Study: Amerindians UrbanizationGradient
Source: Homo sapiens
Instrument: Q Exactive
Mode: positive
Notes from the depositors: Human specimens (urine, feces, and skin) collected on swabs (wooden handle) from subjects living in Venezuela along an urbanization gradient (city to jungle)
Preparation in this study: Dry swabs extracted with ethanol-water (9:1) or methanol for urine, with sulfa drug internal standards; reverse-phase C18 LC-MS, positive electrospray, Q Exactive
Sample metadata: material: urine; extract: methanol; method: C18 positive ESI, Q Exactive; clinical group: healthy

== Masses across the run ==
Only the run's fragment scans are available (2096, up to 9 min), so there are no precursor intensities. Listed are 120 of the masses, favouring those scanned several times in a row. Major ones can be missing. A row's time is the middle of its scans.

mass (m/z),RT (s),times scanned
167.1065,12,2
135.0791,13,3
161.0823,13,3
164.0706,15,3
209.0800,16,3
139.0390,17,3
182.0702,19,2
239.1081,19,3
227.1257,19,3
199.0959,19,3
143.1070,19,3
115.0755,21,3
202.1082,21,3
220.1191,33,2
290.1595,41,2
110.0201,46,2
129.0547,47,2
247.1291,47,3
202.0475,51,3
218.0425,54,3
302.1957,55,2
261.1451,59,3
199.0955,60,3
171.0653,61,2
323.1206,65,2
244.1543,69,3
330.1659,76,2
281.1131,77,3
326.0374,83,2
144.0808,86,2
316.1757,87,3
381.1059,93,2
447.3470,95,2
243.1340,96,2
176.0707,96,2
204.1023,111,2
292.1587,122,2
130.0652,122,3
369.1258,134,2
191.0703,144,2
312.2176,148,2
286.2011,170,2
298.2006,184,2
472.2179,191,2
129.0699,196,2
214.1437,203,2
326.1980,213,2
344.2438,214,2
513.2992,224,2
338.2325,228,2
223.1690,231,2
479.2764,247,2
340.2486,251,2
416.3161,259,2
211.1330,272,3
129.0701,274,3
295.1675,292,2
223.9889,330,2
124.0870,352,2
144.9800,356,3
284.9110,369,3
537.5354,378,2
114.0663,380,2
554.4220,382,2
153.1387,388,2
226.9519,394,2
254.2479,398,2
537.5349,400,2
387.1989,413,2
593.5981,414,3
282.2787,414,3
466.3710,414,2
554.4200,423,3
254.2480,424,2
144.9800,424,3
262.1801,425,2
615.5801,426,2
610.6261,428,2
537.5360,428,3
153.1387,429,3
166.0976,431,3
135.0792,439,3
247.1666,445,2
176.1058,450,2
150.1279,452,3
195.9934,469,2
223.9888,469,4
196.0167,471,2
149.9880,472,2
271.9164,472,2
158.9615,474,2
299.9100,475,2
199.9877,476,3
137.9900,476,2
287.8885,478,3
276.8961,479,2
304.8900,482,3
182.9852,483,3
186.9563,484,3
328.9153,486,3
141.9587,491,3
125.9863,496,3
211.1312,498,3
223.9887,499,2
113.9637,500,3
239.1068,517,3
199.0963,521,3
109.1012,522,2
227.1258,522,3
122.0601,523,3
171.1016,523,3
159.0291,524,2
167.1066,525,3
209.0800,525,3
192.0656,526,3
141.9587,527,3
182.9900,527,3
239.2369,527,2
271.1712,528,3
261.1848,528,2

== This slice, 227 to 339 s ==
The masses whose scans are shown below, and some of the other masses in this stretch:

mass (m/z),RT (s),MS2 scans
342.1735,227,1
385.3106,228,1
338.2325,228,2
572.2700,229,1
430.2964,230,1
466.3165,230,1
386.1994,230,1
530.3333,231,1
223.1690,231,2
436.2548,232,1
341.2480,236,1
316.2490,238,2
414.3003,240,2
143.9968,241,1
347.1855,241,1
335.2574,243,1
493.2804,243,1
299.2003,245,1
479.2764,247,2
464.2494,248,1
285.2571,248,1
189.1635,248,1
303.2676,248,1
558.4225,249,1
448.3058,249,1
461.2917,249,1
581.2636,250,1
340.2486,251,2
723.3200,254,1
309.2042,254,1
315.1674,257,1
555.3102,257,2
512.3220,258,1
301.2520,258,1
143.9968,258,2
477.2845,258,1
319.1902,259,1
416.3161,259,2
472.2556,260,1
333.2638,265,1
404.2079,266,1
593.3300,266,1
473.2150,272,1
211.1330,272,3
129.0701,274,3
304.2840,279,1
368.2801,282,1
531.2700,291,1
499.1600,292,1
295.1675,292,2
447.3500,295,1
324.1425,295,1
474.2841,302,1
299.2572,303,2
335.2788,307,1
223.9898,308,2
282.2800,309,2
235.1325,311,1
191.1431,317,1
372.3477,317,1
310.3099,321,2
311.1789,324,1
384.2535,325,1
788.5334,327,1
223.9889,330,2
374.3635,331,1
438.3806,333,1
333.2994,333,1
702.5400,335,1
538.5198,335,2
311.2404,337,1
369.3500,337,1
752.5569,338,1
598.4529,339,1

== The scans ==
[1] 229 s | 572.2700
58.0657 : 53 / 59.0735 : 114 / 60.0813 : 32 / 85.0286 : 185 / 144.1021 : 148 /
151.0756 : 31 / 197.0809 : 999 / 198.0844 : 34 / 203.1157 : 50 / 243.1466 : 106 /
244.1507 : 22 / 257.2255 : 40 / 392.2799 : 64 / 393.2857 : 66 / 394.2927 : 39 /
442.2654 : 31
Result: Tentative composition C27H42NO12+.
Annotated peaks:
  85.0286 C4H5O2+
  197.0809 C10H13O4+
  257.2255 C19H29+
  392.2799 C23H38NO4+

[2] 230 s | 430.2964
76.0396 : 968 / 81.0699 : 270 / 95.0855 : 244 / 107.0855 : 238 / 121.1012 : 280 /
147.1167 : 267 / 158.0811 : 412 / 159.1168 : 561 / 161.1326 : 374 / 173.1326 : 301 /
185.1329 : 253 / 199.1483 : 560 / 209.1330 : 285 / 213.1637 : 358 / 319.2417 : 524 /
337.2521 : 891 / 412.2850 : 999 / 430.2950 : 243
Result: The ion is C26H40NO4+. Likely class: Steroids and steroid derivatives.
Annotated peaks:
  76.0396 C2H6NO2+
  81.0699 C6H9+
  95.0855 C7H11+
  107.0855 C8H11+
  121.1012 C9H13+
  147.1167 C11H15+
  158.0811 C7H12NO3+
  159.1168 C12H15+
  161.1326 C12H17+
  173.1326 C13H17+
  185.1329 C14H17+
  199.1483 C15H19+
  209.1330 C16H17+
  213.1637 C16H21+
  319.2417 C24H31+
  337.2521 C24H33O+ (C2H7NO3 lost)
  412.2850 C26H38NO3+ (H2O lost)
  430.2950 C26H40NO4+ precursor

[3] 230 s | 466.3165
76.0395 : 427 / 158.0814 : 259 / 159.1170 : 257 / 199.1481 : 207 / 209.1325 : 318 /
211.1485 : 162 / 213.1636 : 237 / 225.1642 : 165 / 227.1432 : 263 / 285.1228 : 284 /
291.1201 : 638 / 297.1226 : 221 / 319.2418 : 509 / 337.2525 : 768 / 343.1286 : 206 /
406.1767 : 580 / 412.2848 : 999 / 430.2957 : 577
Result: [M+H]+ of C26H43NO6: glycocholic acid, CC(CCC(=O)NCC(=O)O)C1CCC2C3C(O)CC4CC(O)CCC4(C)C3CC(O)C12C, or an isomer much like it. Likely class: Steroids and steroid derivatives.
Annotated peaks:
  76.0395 C2H6NO2+
  158.0814 C7H12NO3+
  159.1170 C12H15+
  199.1481 C15H19+
  209.1325 C16H17+
  211.1485 C16H19+
  213.1636 C16H21+
  225.1642 C17H21+
  227.1432 C16H19O+
  319.2418 C24H31+
  337.2525 C24H33O+
  412.2848 C26H38NO3+ (3 H2O lost)
  430.2957 C26H40NO4+ (2 H2O lost)
Possible structures for C26H43NO6 [M+H]+ (probability):
  glycocholic acid, CC(CCC(=O)NCC(=O)O)C1CCC2C3C(O)CC4CC(O)CCC4(C)C3CC(O)C12C 8%
  CC(CCC(=O)NCC(=O)O)C1CCC2C3(O)CCC4CC(O)CCC4(C)C3CC(O)C12C 5%
  none of these 87%

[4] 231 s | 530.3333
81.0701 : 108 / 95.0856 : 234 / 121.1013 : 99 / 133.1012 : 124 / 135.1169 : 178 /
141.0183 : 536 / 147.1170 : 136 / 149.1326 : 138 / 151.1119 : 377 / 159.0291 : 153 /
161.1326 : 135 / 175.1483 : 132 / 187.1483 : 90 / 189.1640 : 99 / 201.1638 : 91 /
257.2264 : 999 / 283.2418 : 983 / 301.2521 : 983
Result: Ion C27H48NO9+, likely [M+NH4]+ of C27H44O9; structure open. Likely class: Steroids and steroid derivatives.
Annotated peaks:
  81.0701 C6H9+
  95.0856 C7H11+
  121.1013 C9H13+
  133.1012 C10H13+
  135.1169 C10H15+
  141.0183 C6H5O4+
  147.1170 C11H15+
  149.1326 C11H17+
  151.1119 C10H15O+
  159.0291 C6H7O5+
  161.1326 C12H17+
  175.1483 C13H19+
  187.1483 C14H19+
  189.1640 C14H21+
  201.1638 C15H21+
  257.2264 C19H29+
  283.2418 C21H31+
  301.2521 C21H33O+
Possible structures for C27H44O9 [M+NH4]+ (probability):
  Pregnanetriol 3a-O-b-glucuronide, CC(O)C1(O)CCC2C3CCC4CC(OC5OC(C(=O)O)C(O)C(O)C5O)CCC4(C)C3CCC21C 14%
  CC12CCC(O)CC1CCC1C2CCC2(C)C(C(CO)OC3OC(C(=O)O)C(O)C(O)C3O)CCC12 4%
  none of these 82%

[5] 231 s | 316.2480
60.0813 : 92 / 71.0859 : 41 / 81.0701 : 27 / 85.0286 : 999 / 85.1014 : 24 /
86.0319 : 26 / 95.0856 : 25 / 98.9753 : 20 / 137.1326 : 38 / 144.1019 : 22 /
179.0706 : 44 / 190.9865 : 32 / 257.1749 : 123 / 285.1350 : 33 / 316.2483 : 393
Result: [M+H]+ of CAR 10:0, C17H33NO4; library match, given at the level the spectrum supports. Compound class: acylcarnitine.
Annotated peaks:
  60.0813 C3H10N+
  71.0859 C5H11+
  81.0701 C6H9+
  85.0286 C4H5O2+
  85.1014 C6H13+
  95.0856 C7H11+
  144.1019 C7H14NO2+
  257.1749 C14H25O4+ (C3H9N lost)
  316.2483 C17H34NO4+ precursor

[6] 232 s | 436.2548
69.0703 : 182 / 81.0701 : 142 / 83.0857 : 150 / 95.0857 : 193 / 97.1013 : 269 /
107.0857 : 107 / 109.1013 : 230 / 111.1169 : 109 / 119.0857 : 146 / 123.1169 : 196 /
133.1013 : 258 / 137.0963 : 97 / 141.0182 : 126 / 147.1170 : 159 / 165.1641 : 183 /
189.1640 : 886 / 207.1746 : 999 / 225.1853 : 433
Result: Ion C20H38NO9+, likely [M+NH4]+ of C20H34O9; structure open.
Annotated peaks:
  69.0703 C5H9+
  81.0701 C6H9+
  83.0857 C6H11+
  95.0857 C7H11+
  97.1013 C7H13+
  107.0857 C8H11+
  109.1013 C8H13+
  111.1169 C8H15+
  119.0857 C9H11+
  123.1169 C9H15+
  133.1013 C10H13+
  137.0963 C9H13O+
  141.0182 C6H5O4+
  147.1170 C11H15+
  165.1641 C12H21+
  189.1640 C14H21+
  207.1746 C14H23O+
  225.1853 C14H25O2+

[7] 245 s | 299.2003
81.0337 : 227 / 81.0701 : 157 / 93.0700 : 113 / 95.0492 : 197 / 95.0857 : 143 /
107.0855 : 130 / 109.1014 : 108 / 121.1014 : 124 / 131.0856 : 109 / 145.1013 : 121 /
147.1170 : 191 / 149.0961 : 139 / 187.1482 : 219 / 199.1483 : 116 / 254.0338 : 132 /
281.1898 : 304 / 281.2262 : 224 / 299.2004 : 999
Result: The ion is C20H27O2+. May be an in-source fragment.
Annotated peaks:
  81.0337 C5H5O+
  81.0701 C6H9+
  93.0700 C7H9+
  95.0492 C6H7O+
  95.0857 C7H11+
  107.0855 C8H11+
  109.1014 C8H13+
  121.1014 C9H13+
  131.0856 C10H11+
  145.1013 C11H13+
  147.1170 C11H15+
  149.0961 C10H13O+
  187.1482 C14H19+
  199.1483 C15H19+
  281.1898 C20H25O+ (H2O lost)
  299.2004 C20H27O2+ precursor

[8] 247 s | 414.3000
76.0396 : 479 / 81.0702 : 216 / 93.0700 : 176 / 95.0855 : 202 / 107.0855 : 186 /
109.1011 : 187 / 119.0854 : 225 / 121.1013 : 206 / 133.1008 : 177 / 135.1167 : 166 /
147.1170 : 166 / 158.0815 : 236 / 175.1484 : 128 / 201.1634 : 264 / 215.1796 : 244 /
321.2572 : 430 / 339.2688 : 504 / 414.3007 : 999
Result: The ion is C26H40NO3+. Likely class: Steroids and steroid derivatives.
Annotated peaks:
  76.0396 C2H6NO2+
  81.0702 C6H9+
  93.0700 C7H9+
  95.0855 C7H11+
  107.0855 C8H11+
  109.1011 C8H13+
  119.0854 C9H11+
  121.1013 C9H13+
  133.1008 C10H13+
  135.1167 C10H15+
  147.1170 C11H15+
  158.0815 C7H12NO3+
  175.1484 C13H19+
  201.1634 C15H21+
  215.1796 C16H23+
  321.2572 C24H33+ (C2H7NO3 lost)
  339.2688 C24H35O+ (C2H5NO2 lost)
  414.3007 C26H40NO3+ precursor

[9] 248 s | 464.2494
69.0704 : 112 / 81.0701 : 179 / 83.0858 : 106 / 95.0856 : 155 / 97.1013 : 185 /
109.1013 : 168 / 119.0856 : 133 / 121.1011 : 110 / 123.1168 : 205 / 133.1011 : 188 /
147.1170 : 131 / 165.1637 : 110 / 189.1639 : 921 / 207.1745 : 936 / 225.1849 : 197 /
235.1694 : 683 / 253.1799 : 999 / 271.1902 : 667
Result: Ion C21H38NO10+, likely [M+NH4]+ of C21H34O10; structure open.
Annotated peaks:
  69.0704 C5H9+
  81.0701 C6H9+
  83.0858 C6H11+
  95.0856 C7H11+
  97.1013 C7H13+
  109.1013 C8H13+
  119.0856 C9H11+
  121.1011 C9H13+
  123.1168 C9H15+
  133.1011 C10H13+
  147.1170 C11H15+
  165.1637 C12H21+
  189.1639 C14H21+
  207.1745 C14H23O+
  225.1849 C14H25O2+
  235.1694 C15H23O2+
  253.1799 C15H25O3+
  271.1902 C15H27O4+

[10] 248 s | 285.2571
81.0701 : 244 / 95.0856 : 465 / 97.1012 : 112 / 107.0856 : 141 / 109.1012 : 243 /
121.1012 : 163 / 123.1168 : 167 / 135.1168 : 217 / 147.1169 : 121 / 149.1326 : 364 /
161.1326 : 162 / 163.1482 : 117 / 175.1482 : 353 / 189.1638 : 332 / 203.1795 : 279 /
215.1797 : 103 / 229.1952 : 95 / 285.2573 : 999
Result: The ion is C21H33+.
Annotated peaks:
  81.0701 C6H9+
  95.0856 C7H11+
  97.1012 C7H13+
  107.0856 C8H11+
  109.1012 C8H13+
  121.1012 C9H13+
  123.1168 C9H15+
  135.1168 C10H15+
  147.1169 C11H15+
  149.1326 C11H17+
  161.1326 C12H17+
  163.1482 C12H19+
  175.1482 C13H19+
  189.1638 C14H21+ (C7H12 lost)
  203.1795 C15H23+ (C6H10 lost)
  215.1797 C16H23+ (C5H10 lost)
  229.1952 C17H25+ (C4H8 lost)
  285.2573 C21H33+ precursor

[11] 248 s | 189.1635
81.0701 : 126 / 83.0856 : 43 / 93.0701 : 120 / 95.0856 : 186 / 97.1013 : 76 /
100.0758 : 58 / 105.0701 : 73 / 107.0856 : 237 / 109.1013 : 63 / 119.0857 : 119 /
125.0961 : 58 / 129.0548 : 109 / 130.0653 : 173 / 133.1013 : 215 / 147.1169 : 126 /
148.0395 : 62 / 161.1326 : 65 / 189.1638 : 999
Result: The ion is C14H21+.
Annotated peaks:
  81.0701 C6H9+
  83.0856 C6H11+
  93.0701 C7H9+ (C7H12 lost)
  95.0856 C7H11+ (C7H10 lost)
  97.1013 C7H13+ (C7H8 lost)
  105.0701 C8H9+ (C6H12 lost)
  107.0856 C8H11+ (C6H10 lost)
  109.1013 C8H13+ (C6H8 lost)
  119.0857 C9H11+ (C5H10 lost)
  133.1013 C10H13+ (C4H8 lost)
  147.1169 C11H15+ (C3H6 lost)
  161.1326 C12H17+ (C2H4 lost)
  189.1638 C14H21+ precursor

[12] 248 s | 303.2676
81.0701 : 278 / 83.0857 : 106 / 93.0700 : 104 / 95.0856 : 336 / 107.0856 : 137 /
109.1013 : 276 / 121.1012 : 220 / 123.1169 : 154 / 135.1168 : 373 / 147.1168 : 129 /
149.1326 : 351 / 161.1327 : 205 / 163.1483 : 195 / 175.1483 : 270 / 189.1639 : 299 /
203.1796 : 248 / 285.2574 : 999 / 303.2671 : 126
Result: The ion is C21H35O+.
Annotated peaks:
  81.0701 C6H9+
  83.0857 C6H11+
  93.0700 C7H9+
  95.0856 C7H11+
  107.0856 C8H11+
  109.1013 C8H13+
  121.1012 C9H13+
  123.1169 C9H15+
  135.1168 C10H15+
  147.1168 C11H15+
  149.1326 C11H17+
  161.1327 C12H17+
  163.1483 C12H19+
  175.1483 C13H19+
  189.1639 C14H21+
  203.1796 C15H23+
  285.2574 C21H33+ (H2O lost)
  303.2671 C21H35O+ precursor
Possible structures (probability):
  pregnanediol, CC(O)C1CCC2C3CCC4CC(O)CCC4(C)C3CCC12C as [M+H-H2O]+ 11%
  5alpha-Pregnan-20-one, CC(=O)C1CCC2C3CCC4CCCCC4(C)C3CCC12C as [M+H]+ 8%
  CC12CCCCC1=CCC1C2CCC2(C)C(CCO)CCC12 as [M+H]+ 6%
  3beta-Hydroxypregn-5-ene, CCC1CCC2C3CC=C4CC(O)CCC4(C)C3CCC12C as [M+H]+ 4%
  none of these 71%

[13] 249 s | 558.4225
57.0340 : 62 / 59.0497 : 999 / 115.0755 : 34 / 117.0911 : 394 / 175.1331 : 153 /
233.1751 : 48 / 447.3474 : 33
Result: PPG (9), CC(O)COC(C)COC(C)COC(C)COC(C)COC(C)COC(C)COC(C)COC(C)CO; C27H56O10, [M+NH4]+. No standard was run. Likely class: Organooxygen compounds.
Annotated peaks:
  57.0340 C3H5O+
  59.0497 C3H7O+
  117.0911 C6H13O2+
  175.1331 C9H19O3+
  233.1751 C12H25O4+
Possible structures for C27H56O10 [M+NH4]+ (probability):
  PPG (9), CC(O)COC(C)COC(C)COC(C)COC(C)COC(C)COC(C)COC(C)COC(C)CO 97%
  none of these 3%

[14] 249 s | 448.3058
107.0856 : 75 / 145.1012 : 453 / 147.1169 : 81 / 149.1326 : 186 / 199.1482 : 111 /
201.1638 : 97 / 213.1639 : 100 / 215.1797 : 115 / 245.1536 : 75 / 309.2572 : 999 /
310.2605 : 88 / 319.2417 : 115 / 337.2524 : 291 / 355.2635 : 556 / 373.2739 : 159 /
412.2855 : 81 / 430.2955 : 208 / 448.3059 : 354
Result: The ion is C26H42NO5+. Likely class: Steroids and steroid derivatives.
Annotated peaks:
  107.0856 C8H11+
  145.1012 C11H13+
  147.1169 C11H15+
  149.1326 C11H17+
  199.1482 C15H19+
  201.1638 C15H21+
  213.1639 C16H21+
  215.1797 C16H23+
  245.1536 C16H21O2+
  309.2572 C23H33+
  319.2417 C24H31+
  337.2524 C24H33O+
  355.2635 C24H35O2+ (C2H7NO3 lost)
  373.2739 C24H37O3+ (C2H5NO2 lost)
  412.2855 C26H38NO3+ (2 H2O lost)
  430.2955 C26H40NO4+ (H2O lost)
  448.3059 C26H42NO5+ precursor

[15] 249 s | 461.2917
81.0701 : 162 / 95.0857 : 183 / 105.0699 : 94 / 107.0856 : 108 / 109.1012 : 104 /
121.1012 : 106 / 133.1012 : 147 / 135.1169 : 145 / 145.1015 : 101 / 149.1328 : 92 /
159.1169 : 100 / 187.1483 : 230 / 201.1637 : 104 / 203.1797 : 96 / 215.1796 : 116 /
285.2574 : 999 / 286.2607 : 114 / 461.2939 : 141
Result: The ion is C27H41O6+. Likely class: Steroids and steroid derivatives.
Annotated peaks:
  81.0701 C6H9+
  95.0857 C7H11+
  105.0699 C8H9+
  107.0856 C8H11+
  109.1012 C8H13+
  121.1012 C9H13+
  133.1012 C10H13+
  135.1169 C10H15+
  145.1015 C11H13+
  149.1328 C11H17+
  159.1169 C12H15+
  187.1483 C14H19+
  201.1637 C15H21+
  203.1797 C15H23+
  215.1796 C16H23+
  285.2574 C21H33+
  461.2939 C27H41O6+ precursor
Possible structures for C27H44O8 [M+H-2H2O]+ (probability):
  Pregnanediol glucuronide, CC(O)C1CCC2C3CCC4CC(OC5OC(C(=O)O)C(O)C(O)C5O)CCC4(C)C3CCC12C 27%
  none of these 73%

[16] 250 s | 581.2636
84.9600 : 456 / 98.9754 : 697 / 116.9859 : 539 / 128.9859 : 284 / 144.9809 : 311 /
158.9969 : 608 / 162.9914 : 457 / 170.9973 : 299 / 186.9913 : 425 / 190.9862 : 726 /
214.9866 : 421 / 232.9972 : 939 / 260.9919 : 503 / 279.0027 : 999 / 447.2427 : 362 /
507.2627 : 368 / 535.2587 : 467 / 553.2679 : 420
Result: Precursor loses CO to 553.2679, CH2O2 to 535.2587, C2H2O3 to 507.2627. Tentative formulas, best first: C27H41N4O8S+, score 0.12. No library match.

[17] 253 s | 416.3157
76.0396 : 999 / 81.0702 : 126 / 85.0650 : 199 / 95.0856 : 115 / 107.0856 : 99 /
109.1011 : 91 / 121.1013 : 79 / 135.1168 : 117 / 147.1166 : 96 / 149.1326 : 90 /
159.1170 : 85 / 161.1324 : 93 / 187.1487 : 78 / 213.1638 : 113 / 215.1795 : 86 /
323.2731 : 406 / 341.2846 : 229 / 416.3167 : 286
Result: The ion is C26H42NO3+. Likely class: Steroids and steroid derivatives.
Annotated peaks:
  76.0396 C2H6NO2+
  81.0702 C6H9+
  85.0650 C5H9O+
  95.0856 C7H11+
  107.0856 C8H11+
  109.1011 C8H13+
  121.1013 C9H13+
  135.1168 C10H15+
  147.1166 C11H15+
  149.1326 C11H17+
  159.1170 C12H15+
  161.1324 C12H17+
  187.1487 C14H19+
  213.1638 C16H21+
  215.1795 C16H23+
  323.2731 C24H35+ (C2H7NO3 lost)
  341.2846 C24H37O+ (C2H5NO2 lost)
  416.3167 C26H42NO3+ precursor

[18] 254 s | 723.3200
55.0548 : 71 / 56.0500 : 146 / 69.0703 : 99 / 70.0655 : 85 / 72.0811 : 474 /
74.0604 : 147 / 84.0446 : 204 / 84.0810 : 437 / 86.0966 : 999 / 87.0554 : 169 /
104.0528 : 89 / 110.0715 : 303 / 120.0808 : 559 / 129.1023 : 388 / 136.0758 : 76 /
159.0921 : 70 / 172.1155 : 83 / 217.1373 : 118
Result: Small ions: 159.0921 C10H11N2+, 136.0758 C8H10NO+, 129.1023 C6H13N2O+, 120.0808 C8H10N+, 87.0554 C3H7N2O+, 86.0966 C5H12N+, 84.0810 C5H10N+, 84.0446 C4H6NO+, 74.0604 C3H8NO+, 72.0811 C4H10N+, 70.0655 C4H8N+, 69.0703 C5H9+, 56.0500 C3H6N+, 55.0548 C4H7+. Commonly read as 120.0808 (phenylalanine immonium), 86.0966 (leucine or isoleucine immonium), 84.0810 (lysine or pipecolate immonium), though other structures fit. No formula scored well. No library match.

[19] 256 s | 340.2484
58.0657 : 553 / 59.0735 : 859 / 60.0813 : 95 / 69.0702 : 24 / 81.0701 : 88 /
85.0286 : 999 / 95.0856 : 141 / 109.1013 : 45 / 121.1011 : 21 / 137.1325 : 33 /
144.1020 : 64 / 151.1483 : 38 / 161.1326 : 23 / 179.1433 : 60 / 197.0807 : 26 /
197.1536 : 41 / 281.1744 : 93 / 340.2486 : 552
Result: [M+H]+ of CAR 12:2, C19H33NO4 (rule-based lipid annotation).
Annotated peaks:
  58.0657 C3H8N+
  60.0813 C3H10N+
  81.0701 C6H9+
  85.0286 C4H5O2+
  95.0856 C7H11+
  109.1013 C8H13+
  144.1020 C7H14NO2+
  179.1433 C12H19O+
  197.1536 C12H21O2+
  281.1744 C16H25O4+ (C3H9N lost)
  340.2486 C19H34NO4+ precursor

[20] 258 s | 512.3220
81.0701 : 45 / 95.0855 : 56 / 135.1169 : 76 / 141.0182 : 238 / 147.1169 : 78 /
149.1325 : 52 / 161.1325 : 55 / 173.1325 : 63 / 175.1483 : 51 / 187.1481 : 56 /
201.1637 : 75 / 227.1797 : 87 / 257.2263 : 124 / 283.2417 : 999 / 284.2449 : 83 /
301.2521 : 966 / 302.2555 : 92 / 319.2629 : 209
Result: Ion C27H46NO8+, likely [M+NH4]+ of C27H42O8; structure open. Likely class: Steroids and steroid derivatives.
Annotated peaks:
  81.0701 C6H9+
  95.0855 C7H11+
  135.1169 C10H15+
  141.0182 C6H5O4+
  147.1169 C11H15+
  149.1325 C11H17+
  161.1325 C12H17+
  173.1325 C13H17+
  175.1483 C13H19+
  187.1481 C14H19+
  201.1637 C15H21+
  227.1797 C17H23+
  257.2263 C19H29+
  283.2417 C21H31+
  301.2521 C21H33O+
  319.2629 C21H35O2+
Possible structures for C27H42O8 [M+NH4]+ (probability):
  CC(=O)C1CCC2C3CCC4CC(OC5OC(C(=O)O)C(O)C(O)C5O)CCC4(C)C3CCC12C (in silico) 19%
  none of these 81%

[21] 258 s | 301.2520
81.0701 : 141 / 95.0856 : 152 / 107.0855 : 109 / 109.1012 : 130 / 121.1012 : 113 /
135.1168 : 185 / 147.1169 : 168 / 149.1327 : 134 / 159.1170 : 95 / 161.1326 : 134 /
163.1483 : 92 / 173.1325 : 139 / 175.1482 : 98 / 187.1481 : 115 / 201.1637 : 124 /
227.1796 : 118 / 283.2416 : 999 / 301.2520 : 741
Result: The ion is C21H33O+. Likely class: Steroids and steroid derivatives.
Annotated peaks:
  81.0701 C6H9+
  95.0856 C7H11+
  107.0855 C8H11+
  109.1012 C8H13+
  121.1012 C9H13+
  135.1168 C10H15+
  147.1169 C11H15+
  149.1327 C11H17+
  159.1170 C12H15+
  161.1326 C12H17+
  163.1483 C12H19+
  173.1325 C13H17+
  175.1482 C13H19+
  187.1481 C14H19+
  201.1637 C15H21+
  227.1796 C17H23+ (C4H10O lost)
  283.2416 C21H31+ (H2O lost)
  301.2520 C21H33O+ precursor

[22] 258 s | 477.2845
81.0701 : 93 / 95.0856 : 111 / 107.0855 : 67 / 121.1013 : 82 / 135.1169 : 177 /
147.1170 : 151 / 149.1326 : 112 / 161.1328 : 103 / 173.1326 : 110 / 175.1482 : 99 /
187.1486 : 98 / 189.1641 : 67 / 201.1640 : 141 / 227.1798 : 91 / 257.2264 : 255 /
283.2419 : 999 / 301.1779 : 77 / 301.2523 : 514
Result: Comes out with scan 20, and together they fit one molecule, C27H42O8, as [M+NH4]+ there and [M+H-H2O]+ here. The ion is then C27H41O7+.
Annotated peaks:
  81.0701 C6H9+
  95.0856 C7H11+
  107.0855 C8H11+
  121.1013 C9H13+
  135.1169 C10H15+
  147.1170 C11H15+
  149.1326 C11H17+
  161.1328 C12H17+
  173.1326 C13H17+
  175.1482 C13H19+
  187.1486 C14H19+
  189.1641 C14H21+
  201.1640 C15H21+
  227.1798 C17H23+
  257.2264 C19H29+
  283.2419 C21H31+
  301.2523 C21H33O+

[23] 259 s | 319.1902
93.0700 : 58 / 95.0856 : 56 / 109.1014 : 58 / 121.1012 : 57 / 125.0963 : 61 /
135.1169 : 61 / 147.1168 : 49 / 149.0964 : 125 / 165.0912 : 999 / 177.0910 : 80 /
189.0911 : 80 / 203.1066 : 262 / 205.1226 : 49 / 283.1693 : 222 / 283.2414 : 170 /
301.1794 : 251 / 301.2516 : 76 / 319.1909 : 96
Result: The ion is C19H27O4+.
Annotated peaks:
  93.0700 C7H9+
  95.0856 C7H11+
  109.1014 C8H13+
  121.1012 C9H13+
  125.0963 C8H13O+
  135.1169 C10H15+
  147.1168 C11H15+
  149.0964 C10H13O+
  165.0912 C10H13O2+
  177.0910 C11H13O2+
  189.0911 C12H13O2+
  203.1066 C13H15O2+
  205.1226 C13H17O2+
  283.1693 C19H23O2+ (2 H2O lost)
  301.1794 C19H25O3+ (H2O lost)
  319.1909 C19H27O4+ precursor

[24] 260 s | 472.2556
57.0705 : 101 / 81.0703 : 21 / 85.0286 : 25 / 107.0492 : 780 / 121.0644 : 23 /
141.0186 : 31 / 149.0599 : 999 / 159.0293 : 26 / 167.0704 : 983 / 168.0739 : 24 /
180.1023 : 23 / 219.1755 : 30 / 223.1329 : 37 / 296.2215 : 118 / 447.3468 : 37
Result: Ion C23H38NO9+, likely [M+NH4]+ of C23H34O9; structure open.
Annotated peaks:
  57.0705 C4H9+
  107.0492 C7H7O+
  149.0599 C9H9O2+
  167.0704 C9H11O3+
  296.2215 C17H30NO3+
Possible structures for C23H34O9 [M+NH4]+ (probability):
  CC(C)(C)c1cc(CCC(=O)OC2OC(C(=O)O)C(O)C(O)C2O)cc(C(C)(C)C)c1O (in silico) 19%
  none of these 81%

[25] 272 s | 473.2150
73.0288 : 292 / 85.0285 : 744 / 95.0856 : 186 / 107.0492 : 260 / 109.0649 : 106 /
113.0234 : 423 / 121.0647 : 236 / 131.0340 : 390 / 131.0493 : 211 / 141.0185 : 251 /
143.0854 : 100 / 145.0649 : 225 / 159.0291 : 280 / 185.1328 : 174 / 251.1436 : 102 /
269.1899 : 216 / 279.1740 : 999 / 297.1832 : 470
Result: Ion C26H33O8+, likely [M+H]+ of C26H32O8; structure open.
Annotated peaks:
  73.0288 C3H5O2+
  85.0285 C4H5O2+
  95.0856 C7H11+
  107.0492 C7H7O+
  109.0649 C7H9O+
  113.0234 C5H5O3+
  121.0647 C8H9O+
  131.0340 C5H7O4+
  131.0493 C9H7O+
  141.0185 C6H5O4+
  143.0854 C11H11+
  145.0649 C10H9O+
  159.0291 C6H7O5+
  185.1328 C14H17+
  251.1436 C18H19O+
  269.1899 C19H25O+
  279.1740 C20H23O+
Possible structures for C26H32O8 [M+H]+ (probability):
  Ethynyl Estradiol 3-, C#CC1(O)CCC2C3CCc4cc(OC5OC(C(=O)O)C(O)C(O)C5O)ccc4C3CCC21C 30%
  C#CC1(OC2OC(C(=O)O)C(O)C(O)C2O)CCC2C3CCc4cc(O)ccc4C3CCC21C 12%
  none of these 58%

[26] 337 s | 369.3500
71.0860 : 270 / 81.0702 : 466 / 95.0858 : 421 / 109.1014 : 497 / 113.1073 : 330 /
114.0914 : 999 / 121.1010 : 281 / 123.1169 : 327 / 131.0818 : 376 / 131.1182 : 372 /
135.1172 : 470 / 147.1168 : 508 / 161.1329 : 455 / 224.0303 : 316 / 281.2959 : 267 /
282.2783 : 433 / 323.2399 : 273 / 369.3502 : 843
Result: The ion is C27H45+. Likely class: Steroids and steroid derivatives. A better scan would help confirm this.
Annotated peaks:
  71.0860 C5H11+
  81.0702 C6H9+
  95.0858 C7H11+
  109.1014 C8H13+
  121.1010 C9H13+
  123.1169 C9H15+
  135.1172 C10H15+
  147.1168 C11H15+
  161.1329 C12H17+
  369.3502 C27H45+ precursor
Possible structures (probability):
  Cholestan-3-One, CC(C)CCCC(C)C1CCC2C3CCC4CC(=O)CCC4(C)C3CCC12C as [M+H-H2O]+ 16%
  5-beta-cholestan-3-beta,6-beta-diol, CC(C)CCCC(C)C1CCC2C3CC(O)C4CC(O)CCC4(C)C3CCC12C as [M+H-2H2O]+ 6%
  5beta-cholestane-3alpha,7alpha-diol, CC(C)CCCC(C)C1CCC2C3C(O)CC4CC(O)CCC4(C)C3CCC12C as [M+H-2H2O]+ 6%
  5alpha-Hydroxycholesterol, CC(C)CCCC(C)C1CCC2C3CCC4(O)CC(O)CCC4(C)C3CCC12C as [M+H-2H2O]+ 5%
  CC(C)CCCC(C)C1CCC2C3CCC4CC(O)CC(O)C4(C)C3CCC12C as [M+H-2H2O]+ 5%
  none of these 62%

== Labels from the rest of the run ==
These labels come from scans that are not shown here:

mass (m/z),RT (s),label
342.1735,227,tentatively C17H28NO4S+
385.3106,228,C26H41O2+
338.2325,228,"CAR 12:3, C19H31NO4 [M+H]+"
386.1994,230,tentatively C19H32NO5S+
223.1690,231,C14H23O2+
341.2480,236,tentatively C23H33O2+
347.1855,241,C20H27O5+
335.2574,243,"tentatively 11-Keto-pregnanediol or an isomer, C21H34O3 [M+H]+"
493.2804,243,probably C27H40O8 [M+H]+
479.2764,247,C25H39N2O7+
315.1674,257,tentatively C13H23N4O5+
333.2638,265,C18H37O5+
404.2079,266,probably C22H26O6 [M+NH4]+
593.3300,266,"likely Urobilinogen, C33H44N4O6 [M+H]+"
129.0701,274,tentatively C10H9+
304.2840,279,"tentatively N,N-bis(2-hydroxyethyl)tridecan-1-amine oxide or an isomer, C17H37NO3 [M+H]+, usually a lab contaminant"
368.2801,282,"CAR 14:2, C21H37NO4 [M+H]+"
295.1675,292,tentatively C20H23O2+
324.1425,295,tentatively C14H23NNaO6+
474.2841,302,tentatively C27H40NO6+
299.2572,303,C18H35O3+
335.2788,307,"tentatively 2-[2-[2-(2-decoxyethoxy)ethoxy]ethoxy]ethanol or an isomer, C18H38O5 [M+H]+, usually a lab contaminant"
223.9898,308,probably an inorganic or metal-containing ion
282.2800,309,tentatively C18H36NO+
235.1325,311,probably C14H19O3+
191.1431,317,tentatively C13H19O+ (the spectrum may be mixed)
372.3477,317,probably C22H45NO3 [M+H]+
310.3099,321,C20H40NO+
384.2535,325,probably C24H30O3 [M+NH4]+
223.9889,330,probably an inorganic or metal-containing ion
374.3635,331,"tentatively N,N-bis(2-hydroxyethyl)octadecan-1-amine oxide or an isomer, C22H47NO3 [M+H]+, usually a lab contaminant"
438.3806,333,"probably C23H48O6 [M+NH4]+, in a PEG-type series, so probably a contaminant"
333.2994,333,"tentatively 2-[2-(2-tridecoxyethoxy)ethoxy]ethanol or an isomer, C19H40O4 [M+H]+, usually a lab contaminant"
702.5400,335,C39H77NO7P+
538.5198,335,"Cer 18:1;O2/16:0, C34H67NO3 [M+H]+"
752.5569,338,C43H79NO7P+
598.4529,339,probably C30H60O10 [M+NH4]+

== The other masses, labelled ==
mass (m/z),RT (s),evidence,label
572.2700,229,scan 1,tentatively C27H42NO12+
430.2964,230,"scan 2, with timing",probably [M+H-2H2O]+ of the molecule that gives 466.3165 (glycocholic acid or an isomer)
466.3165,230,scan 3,"glycocholic acid or an isomer, C26H43NO6 [M+H]+"
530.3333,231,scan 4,probably C27H44O9 [M+NH4]+
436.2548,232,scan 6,probably C20H34O9 [M+NH4]+
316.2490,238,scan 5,"putatively CAR 10:0, C17H33NO4 [M+H]+"
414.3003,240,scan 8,C26H40NO3+
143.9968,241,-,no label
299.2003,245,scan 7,C20H27O2+
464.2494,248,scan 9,probably C21H34O10 [M+NH4]+
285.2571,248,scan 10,C21H33+
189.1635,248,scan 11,C14H21+
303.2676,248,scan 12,C21H35O+
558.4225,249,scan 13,"PPG (9), C27H56O10 [M+NH4]+, usually a lab contaminant"
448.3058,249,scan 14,C26H42NO5+
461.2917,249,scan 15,C27H41O6+
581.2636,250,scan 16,no label
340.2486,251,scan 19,"CAR 12:2, C19H33NO4 [M+H]+"
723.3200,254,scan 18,no label
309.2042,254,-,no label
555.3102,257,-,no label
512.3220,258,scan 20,probably C27H42O8 [M+NH4]+
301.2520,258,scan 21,C21H33O+
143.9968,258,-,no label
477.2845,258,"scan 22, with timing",probably [M+H-H2O]+ of the molecule that gives 512.3220 (C27H42O8)
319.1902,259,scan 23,C19H27O4+
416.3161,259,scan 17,C26H42NO3+
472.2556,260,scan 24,probably C23H34O9 [M+NH4]+
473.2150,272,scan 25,probably C26H32O8 [M+H]+
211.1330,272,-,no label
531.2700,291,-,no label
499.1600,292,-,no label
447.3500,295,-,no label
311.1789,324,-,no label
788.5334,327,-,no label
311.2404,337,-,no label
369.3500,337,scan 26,probably C27H45+

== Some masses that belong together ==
- At 230 s, 2 masses probably come from one molecule, glycocholic acid or an isomer (C26H43NO6): 466.3165 [M+H]+ and 430.2964 [M+H-2H2O]+.
- At 258 s, 2 masses probably come from one molecule, C27H42O8: 512.3220 [M+NH4]+ and 477.2845 [M+H-H2O]+.